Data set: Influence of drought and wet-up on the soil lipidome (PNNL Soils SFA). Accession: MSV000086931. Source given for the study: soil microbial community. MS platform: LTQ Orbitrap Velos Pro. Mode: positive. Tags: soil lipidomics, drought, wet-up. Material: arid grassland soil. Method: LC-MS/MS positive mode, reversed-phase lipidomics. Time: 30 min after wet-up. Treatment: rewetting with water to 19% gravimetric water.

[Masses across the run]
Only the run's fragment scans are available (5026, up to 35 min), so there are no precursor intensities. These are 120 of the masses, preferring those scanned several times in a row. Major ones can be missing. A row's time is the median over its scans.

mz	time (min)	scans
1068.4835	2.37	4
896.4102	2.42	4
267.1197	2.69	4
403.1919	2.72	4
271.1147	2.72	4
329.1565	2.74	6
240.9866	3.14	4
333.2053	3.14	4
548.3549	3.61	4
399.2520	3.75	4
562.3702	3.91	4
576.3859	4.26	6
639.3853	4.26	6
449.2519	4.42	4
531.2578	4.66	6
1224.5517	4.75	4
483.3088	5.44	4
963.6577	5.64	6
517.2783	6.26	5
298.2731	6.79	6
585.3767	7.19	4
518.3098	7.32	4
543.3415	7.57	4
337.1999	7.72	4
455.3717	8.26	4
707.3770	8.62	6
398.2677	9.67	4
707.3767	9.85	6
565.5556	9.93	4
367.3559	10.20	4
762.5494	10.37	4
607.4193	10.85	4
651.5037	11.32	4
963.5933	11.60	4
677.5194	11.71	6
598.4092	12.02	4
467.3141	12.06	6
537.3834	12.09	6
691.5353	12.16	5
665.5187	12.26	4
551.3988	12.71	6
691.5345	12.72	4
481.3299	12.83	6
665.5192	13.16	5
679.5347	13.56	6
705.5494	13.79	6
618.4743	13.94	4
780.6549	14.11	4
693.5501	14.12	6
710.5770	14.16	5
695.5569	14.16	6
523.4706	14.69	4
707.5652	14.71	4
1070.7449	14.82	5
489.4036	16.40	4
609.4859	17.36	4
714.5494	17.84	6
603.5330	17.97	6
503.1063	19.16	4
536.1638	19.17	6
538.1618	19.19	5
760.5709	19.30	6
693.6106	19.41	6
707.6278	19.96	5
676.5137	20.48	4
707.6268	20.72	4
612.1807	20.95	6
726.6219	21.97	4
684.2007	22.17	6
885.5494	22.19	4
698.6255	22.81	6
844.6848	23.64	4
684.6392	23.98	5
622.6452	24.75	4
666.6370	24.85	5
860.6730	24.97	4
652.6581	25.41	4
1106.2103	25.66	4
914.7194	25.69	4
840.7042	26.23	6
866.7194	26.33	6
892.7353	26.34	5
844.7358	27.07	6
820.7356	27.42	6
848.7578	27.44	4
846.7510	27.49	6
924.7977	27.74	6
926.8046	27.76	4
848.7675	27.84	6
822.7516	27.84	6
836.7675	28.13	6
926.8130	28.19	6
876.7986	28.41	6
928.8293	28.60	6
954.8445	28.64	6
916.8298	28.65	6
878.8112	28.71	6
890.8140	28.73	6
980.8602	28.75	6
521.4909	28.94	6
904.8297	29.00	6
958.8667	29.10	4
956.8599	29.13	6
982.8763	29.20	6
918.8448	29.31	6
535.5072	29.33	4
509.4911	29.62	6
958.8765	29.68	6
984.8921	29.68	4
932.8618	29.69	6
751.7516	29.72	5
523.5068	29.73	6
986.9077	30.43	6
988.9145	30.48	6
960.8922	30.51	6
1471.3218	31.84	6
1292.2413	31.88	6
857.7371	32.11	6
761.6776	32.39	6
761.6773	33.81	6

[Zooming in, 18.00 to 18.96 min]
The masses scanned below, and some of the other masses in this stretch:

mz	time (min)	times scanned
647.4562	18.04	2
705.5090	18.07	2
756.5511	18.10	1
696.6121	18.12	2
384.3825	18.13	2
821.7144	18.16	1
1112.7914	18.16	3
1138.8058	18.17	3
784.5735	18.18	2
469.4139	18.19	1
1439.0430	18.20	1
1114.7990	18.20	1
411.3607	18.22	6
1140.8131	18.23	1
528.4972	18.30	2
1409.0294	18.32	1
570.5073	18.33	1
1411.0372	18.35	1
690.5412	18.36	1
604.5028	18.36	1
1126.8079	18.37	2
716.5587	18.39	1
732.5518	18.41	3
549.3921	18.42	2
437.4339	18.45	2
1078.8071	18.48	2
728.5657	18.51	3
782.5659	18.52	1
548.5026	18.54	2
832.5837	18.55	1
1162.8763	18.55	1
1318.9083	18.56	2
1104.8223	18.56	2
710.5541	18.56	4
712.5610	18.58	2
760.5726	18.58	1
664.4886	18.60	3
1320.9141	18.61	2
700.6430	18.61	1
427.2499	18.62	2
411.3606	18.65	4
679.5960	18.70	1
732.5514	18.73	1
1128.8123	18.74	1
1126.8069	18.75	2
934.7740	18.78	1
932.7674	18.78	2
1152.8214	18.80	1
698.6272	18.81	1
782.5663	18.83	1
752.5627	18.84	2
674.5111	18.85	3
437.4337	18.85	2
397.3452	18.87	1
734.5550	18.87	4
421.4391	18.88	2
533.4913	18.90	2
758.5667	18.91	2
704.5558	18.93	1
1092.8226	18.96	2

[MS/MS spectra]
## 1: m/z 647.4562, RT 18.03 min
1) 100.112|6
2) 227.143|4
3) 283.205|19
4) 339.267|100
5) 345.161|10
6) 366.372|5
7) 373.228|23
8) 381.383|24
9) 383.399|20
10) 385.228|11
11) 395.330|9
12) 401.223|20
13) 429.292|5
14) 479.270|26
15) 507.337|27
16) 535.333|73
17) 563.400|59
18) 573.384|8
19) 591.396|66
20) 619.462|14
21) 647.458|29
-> Tentative composition C42H64O3P+. Class: Benzene and substituted derivatives.
Structure candidates for C42H63O3P [M+H]+, most likely first:
  Irgafos 168, CC(C)(C)c1ccc(OP(Oc2ccc(C(C)(C)C)cc2C(C)(C)C)Oc2ccc(C(C)(C)C)cc2C(C)(C)C)c(C(C)(C)C)c1, p=24%
  tris(3,5-ditert-butylphenyl) phosphite, CC(C)(C)c1cc(OP(Oc2cc(C(C)(C)C)cc(C(C)(C)C)c2)Oc2cc(C(C)(C)C)cc(C(C)(C)C)c2)cc(C(C)(C)C)c1, p=4%
  something else, p=72%
Peaks:
  345.161: C20H26O3P+
  401.223: C24H34O3P+
  479.270: C30H40O3P+
  535.333: C34H48O3P+
  591.396: C38H56O3P+ loss of C4H8
  647.458: C42H64O3P+ precursor

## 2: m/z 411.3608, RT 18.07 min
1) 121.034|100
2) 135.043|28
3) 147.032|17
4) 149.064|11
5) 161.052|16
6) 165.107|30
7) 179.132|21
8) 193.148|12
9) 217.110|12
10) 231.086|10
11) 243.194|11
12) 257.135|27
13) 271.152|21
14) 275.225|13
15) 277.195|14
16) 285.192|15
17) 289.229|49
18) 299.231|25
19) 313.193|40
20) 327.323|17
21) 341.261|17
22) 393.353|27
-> Ion formula C29H47O+; adduct and structure open. A better scan would help confirm this. Some main peaks are unassigned, so the spectrum may be mixed.

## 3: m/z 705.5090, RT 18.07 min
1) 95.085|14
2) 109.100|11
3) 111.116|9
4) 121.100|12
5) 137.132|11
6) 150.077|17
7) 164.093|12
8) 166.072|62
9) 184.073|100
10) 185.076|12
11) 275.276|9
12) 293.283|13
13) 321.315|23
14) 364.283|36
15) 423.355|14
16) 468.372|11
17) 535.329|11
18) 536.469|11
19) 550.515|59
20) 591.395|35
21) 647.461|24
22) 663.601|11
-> By mass alone: 137.132 C10H17+, 111.116 C8H15+, 109.100 C8H13+, 95.085 C7H11+.

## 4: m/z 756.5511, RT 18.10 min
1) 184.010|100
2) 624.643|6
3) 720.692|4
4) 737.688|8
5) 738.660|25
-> Tentative composition C42H79NO8P+. A better scan would help confirm this.

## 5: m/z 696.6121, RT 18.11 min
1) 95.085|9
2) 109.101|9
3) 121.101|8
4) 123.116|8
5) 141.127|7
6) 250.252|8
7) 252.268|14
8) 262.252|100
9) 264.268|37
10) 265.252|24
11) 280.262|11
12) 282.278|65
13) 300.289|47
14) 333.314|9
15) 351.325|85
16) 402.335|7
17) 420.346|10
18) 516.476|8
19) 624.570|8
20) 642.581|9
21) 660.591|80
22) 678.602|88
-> A weak lead: Cer 42:2;O5, C42H81NO6, [M+H]+.
Peaks:
  95.085: C7H11+
  109.101: C8H13+
  121.101: C9H13+
  123.116: C9H15+
  141.127: C9H17O+
  250.252: C17H32N+
  252.268: C17H34N+
  262.252: C18H32N+
  264.268: C18H34N+
  265.252: C18H33O+
  280.262: C18H34NO+
  282.278: C18H36NO+
  300.289: C18H38NO2+
  333.314: C23H41O+
  351.325: C23H43O2+
  624.570: C42H74NO2+
  642.581: C42H76NO3+ loss of 3 H2O
  660.591: C42H78NO4+ loss of 2 H2O
  678.602: C42H80NO5+ loss of H2O

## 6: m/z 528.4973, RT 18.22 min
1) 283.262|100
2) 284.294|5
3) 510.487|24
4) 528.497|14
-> A weak lead: Cer 32:0;O3, C32H65NO4, [M+H]+.
Peaks:
  283.262: C18H35O2+
  284.294: C18H38NO+
  510.487: C32H64NO3+ loss of H2O
  528.497: C32H66NO4+ precursor

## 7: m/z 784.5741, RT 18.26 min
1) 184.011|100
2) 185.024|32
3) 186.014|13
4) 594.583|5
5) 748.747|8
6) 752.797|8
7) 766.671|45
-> Tentative composition C44H81NO8P+. The selected precursor is its M+2 isotope peak.

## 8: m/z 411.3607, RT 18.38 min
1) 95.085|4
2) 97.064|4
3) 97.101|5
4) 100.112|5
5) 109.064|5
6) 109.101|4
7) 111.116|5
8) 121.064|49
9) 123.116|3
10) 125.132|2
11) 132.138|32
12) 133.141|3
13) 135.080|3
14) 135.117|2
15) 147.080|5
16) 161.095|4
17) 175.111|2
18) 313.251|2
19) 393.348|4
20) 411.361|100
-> C29H47O+; most likely C29H46O as [M+H]+. No structure assigned.
Structure candidates for C29H46O [M+H]+, most likely first:
  CCC(CCC(C)C1CCC2C3CC=C4CC(=O)C=CC4(C)C3CCC12C)C(C)C, p=48%
  5DFB5B8A-B23B-476A-A16D-E3081D5A7195, CCC(CCC(C)C1CCC2C3CCC4=CC=CC(=O)C4(C)C3CCC12C)C(C)C, p=5%
  something else, p=47%
Peaks:
  95.085: C7H11+
  97.064: C6H9O+
  97.101: C7H13+
  109.064: C7H9O+
  109.101: C8H13+
  111.116: C8H15+
  121.064: C8H9O+
  123.116: C9H15+
  125.132: C9H17+
  135.080: C9H11O+
  135.117: C10H15+
  147.080: C10H11O+
  161.095: C11H13O+
  175.111: C12H15O+
  313.251: C22H33O+ loss of C7H14
  411.361: C29H47O+ precursor

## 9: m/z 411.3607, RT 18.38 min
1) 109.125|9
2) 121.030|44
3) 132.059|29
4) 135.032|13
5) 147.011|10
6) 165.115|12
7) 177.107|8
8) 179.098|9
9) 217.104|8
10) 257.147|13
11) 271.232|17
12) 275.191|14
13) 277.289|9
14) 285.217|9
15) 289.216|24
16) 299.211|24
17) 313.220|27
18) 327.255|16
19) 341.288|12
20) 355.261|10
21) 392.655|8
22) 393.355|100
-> Tentative composition C29H47O+. Some main peaks are unassigned, so the spectrum may be mixed.

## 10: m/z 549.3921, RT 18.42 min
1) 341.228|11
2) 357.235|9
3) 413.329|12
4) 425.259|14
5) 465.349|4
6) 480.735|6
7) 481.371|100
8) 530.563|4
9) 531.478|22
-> Tentative composition C36H53O4+. A better scan would help confirm this.

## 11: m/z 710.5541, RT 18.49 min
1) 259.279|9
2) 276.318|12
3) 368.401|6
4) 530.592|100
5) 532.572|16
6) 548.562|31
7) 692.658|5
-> Tentative composition C41H76NO8+. A better scan would help confirm this. Some main peaks are unassigned, so the spectrum may be mixed.

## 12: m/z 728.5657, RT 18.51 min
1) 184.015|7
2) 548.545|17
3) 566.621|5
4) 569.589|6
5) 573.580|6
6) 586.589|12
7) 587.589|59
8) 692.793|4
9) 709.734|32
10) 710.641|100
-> Tentative composition C41H78NO9+. A better scan would help confirm this. Some main peaks are unassigned, so the spectrum may be mixed.

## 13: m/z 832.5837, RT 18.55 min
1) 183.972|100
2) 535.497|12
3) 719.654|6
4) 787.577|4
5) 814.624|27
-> Tentative composition C48H83NO8P+. A better scan would help confirm this. Some main peaks are unassigned, so the spectrum may be mixed.

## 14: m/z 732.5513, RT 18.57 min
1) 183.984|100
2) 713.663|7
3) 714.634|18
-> Tentative composition C40H79NO8P+. A better scan would help confirm this. Some main peaks are unassigned, so the spectrum may be mixed.

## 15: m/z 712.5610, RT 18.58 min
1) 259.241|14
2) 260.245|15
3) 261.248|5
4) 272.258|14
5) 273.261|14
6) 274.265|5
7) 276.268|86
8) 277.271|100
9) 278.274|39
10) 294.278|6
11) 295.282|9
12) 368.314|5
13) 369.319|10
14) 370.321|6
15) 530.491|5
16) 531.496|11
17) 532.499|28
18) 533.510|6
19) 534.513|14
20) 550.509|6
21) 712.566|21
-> Ion formula C41H76NO8+; adduct and structure open. The selected precursor is its M+2 isotope peak.

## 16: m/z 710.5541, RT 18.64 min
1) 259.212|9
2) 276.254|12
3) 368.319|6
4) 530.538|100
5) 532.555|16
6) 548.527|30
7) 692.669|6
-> Tentative composition C41H76NO8+. A better scan would help confirm this.
Peaks:
  276.254: C15H34NO3+

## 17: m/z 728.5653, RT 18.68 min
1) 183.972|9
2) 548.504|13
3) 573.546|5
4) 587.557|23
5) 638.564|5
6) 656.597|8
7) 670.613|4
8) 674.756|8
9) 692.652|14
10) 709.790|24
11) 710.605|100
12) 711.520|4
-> Tentative composition C41H78NO9+. Some main peaks are unassigned, so the spectrum may be mixed.

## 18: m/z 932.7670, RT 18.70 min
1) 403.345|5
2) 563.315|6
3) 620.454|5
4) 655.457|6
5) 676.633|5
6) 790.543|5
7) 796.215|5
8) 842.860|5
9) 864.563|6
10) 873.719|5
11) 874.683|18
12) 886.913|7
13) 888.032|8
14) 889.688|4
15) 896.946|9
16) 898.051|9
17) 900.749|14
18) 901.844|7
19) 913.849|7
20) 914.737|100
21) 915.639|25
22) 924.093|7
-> Tentative composition C60H102NO6+.
Peaks:
  914.737: C60H98O6+•

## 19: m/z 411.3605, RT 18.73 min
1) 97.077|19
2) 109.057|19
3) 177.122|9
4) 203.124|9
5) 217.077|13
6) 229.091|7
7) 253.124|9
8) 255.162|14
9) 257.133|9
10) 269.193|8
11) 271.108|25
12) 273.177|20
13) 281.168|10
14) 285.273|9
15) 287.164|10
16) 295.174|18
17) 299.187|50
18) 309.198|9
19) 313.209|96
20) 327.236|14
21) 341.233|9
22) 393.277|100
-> Ion formula C29H47O+; adduct and structure open. A better scan would help confirm this. Some main peaks are unassigned, so the spectrum may be mixed.

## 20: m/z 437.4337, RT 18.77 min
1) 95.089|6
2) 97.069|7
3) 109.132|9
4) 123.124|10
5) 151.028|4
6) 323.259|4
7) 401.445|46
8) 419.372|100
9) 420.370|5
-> Ion formula C29H57O2+; adduct and structure open. A better scan would help confirm this.

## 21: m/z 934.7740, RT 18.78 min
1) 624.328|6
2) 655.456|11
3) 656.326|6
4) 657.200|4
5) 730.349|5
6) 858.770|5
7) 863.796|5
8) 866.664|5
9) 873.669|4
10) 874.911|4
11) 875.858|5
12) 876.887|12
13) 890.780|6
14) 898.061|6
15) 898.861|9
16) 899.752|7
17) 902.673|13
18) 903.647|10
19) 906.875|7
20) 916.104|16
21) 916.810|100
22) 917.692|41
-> Tentative composition C60H102NO6+. The selected precursor is its M+2 isotope peak.

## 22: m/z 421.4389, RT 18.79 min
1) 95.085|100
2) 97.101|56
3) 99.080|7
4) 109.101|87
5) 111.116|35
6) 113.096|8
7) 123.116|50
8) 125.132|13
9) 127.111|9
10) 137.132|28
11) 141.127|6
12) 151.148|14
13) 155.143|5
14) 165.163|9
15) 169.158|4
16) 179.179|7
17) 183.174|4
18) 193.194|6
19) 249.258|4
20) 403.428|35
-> C29H57O+; most likely C29H56O as [M+H]+. No structure assigned.
Structure candidates for C29H56O [M+H]+, most likely first:
  nonacos-10-en-2-one, CCCCCCCCCCCCCCCCCCC=CCCCCCCCC(C)=O, p=18%
  something else, p=82%
Peaks:
  95.085: C7H11+
  97.101: C7H13+
  99.080: C6H11O+
  109.101: C8H13+
  111.116: C8H15+
  113.096: C7H13O+
  123.116: C9H15+
  125.132: C9H17+
  127.111: C8H15O+
  137.132: C10H17+
  141.127: C9H17O+
  151.148: C11H19+
  155.143: C10H19O+
  165.163: C12H21+
  169.158: C11H21O+
  179.179: C13H23+
  183.174: C12H23O+
  193.194: C14H25+
  249.258: C18H33+
  403.428: C29H55+ loss of H2O

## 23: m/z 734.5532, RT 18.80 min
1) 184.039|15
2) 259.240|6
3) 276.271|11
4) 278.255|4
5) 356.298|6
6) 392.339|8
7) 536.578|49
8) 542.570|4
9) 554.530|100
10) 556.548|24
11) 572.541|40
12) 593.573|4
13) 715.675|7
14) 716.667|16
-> A weak lead: HexCer 37:5;O2, C43H75NO8, [M+H]+. A better scan would help confirm this.
Peaks:
  184.039: C11H6NO2+
  554.530: C38H68NO+
  572.541: C38H70NO2+

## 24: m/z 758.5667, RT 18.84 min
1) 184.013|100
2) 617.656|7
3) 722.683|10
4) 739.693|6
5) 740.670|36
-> Tentative composition C42H81NO8P+. A better scan would help confirm this.

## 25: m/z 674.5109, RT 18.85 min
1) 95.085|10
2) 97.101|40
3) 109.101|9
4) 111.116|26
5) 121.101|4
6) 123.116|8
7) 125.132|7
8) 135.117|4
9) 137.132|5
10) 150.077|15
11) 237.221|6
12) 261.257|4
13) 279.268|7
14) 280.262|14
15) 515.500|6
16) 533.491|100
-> C37H73NO7P+; most likely C37H72NO7P as [M+H]+. No structure assigned. Class: Glycerophospholipids.
Peaks:
  95.085: C7H11+
  97.101: C7H13+
  109.101: C8H13+
  111.116: C8H15+
  121.101: C9H13+
  123.116: C9H15+
  125.132: C9H17+
  135.117: C10H15+
  137.132: C10H17+
  237.221: C16H29O+
  261.257: C19H33+
  279.268: C19H35O+
  280.262: C18H34NO+
  515.500: C32H67O4+
  533.491: C35H65O3+

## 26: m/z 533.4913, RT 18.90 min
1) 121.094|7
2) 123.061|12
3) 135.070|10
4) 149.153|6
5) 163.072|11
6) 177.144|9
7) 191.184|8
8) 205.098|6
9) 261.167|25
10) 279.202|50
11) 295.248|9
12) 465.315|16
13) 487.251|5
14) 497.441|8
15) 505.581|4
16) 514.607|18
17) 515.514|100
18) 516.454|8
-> Tentative composition C35H65O3+. A better scan would help confirm this. Some main peaks are unassigned, so the spectrum may be mixed.

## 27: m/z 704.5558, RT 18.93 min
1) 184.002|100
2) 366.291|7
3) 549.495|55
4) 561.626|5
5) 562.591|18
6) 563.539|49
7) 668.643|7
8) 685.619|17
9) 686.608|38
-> Ion formula C39H79NO7P+; adduct and structure open.

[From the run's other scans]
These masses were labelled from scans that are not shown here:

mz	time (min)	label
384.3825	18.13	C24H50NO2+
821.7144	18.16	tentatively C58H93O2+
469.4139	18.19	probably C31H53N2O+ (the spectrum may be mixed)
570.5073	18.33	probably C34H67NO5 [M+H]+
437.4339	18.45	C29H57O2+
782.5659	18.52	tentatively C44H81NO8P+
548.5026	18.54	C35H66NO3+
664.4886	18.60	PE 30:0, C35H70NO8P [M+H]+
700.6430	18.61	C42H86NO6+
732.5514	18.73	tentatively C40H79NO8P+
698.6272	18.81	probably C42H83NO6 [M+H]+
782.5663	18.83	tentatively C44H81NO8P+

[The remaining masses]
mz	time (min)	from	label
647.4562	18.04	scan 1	tentatively C42H64O3P+
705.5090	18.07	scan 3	no label
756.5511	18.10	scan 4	tentatively C42H79NO8P+
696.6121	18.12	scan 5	tentatively Cer 42:2;O5, C42H81NO6 [M+H]+
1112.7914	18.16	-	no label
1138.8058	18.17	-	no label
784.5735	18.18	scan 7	perhaps an isotope peak of C44H81NO8P+
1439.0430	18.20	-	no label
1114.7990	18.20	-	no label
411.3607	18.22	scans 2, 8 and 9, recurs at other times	probably C29H46O [M+H]+ (perhaps background, or a peak's tail)
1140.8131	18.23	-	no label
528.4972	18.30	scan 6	tentatively Cer 32:0;O3, C32H65NO4 [M+H]+
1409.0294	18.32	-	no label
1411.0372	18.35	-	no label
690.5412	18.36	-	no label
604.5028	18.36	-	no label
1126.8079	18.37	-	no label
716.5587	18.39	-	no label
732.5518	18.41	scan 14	tentatively C40H79NO8P+ (the spectrum may be mixed)
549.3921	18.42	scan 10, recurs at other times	tentatively C36H53O4+ (perhaps background, or a peak's tail)
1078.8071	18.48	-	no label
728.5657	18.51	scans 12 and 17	tentatively C41H78NO9+ (the spectrum may be mixed)
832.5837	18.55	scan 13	tentatively C48H83NO8P+ (the spectrum may be mixed)
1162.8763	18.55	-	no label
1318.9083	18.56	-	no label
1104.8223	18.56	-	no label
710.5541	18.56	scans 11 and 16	tentatively C41H76NO8+ (the spectrum may be mixed)
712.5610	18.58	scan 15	perhaps an isotope peak of C41H76NO8+
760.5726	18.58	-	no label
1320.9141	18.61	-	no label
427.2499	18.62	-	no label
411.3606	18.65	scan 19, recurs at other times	probably C29H47O+ (the spectrum may be mixed) (perhaps background, or a peak's tail)
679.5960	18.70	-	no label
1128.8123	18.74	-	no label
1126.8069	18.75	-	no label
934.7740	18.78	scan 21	perhaps an isotope peak of C60H102NO6+
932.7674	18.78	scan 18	tentatively C60H102NO6+
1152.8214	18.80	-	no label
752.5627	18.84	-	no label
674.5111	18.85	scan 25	probably C37H72NO7P [M+H]+
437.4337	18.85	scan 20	probably C29H57O2+
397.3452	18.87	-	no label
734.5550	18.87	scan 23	tentatively HexCer 37:5;O2, C43H75NO8 [M+H]+
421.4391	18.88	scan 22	probably C29H56O [M+H]+
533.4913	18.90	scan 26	tentatively C35H65O3+ (the spectrum may be mixed)
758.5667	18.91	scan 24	tentatively C42H81NO8P+
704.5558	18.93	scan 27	probably C39H79NO7P+
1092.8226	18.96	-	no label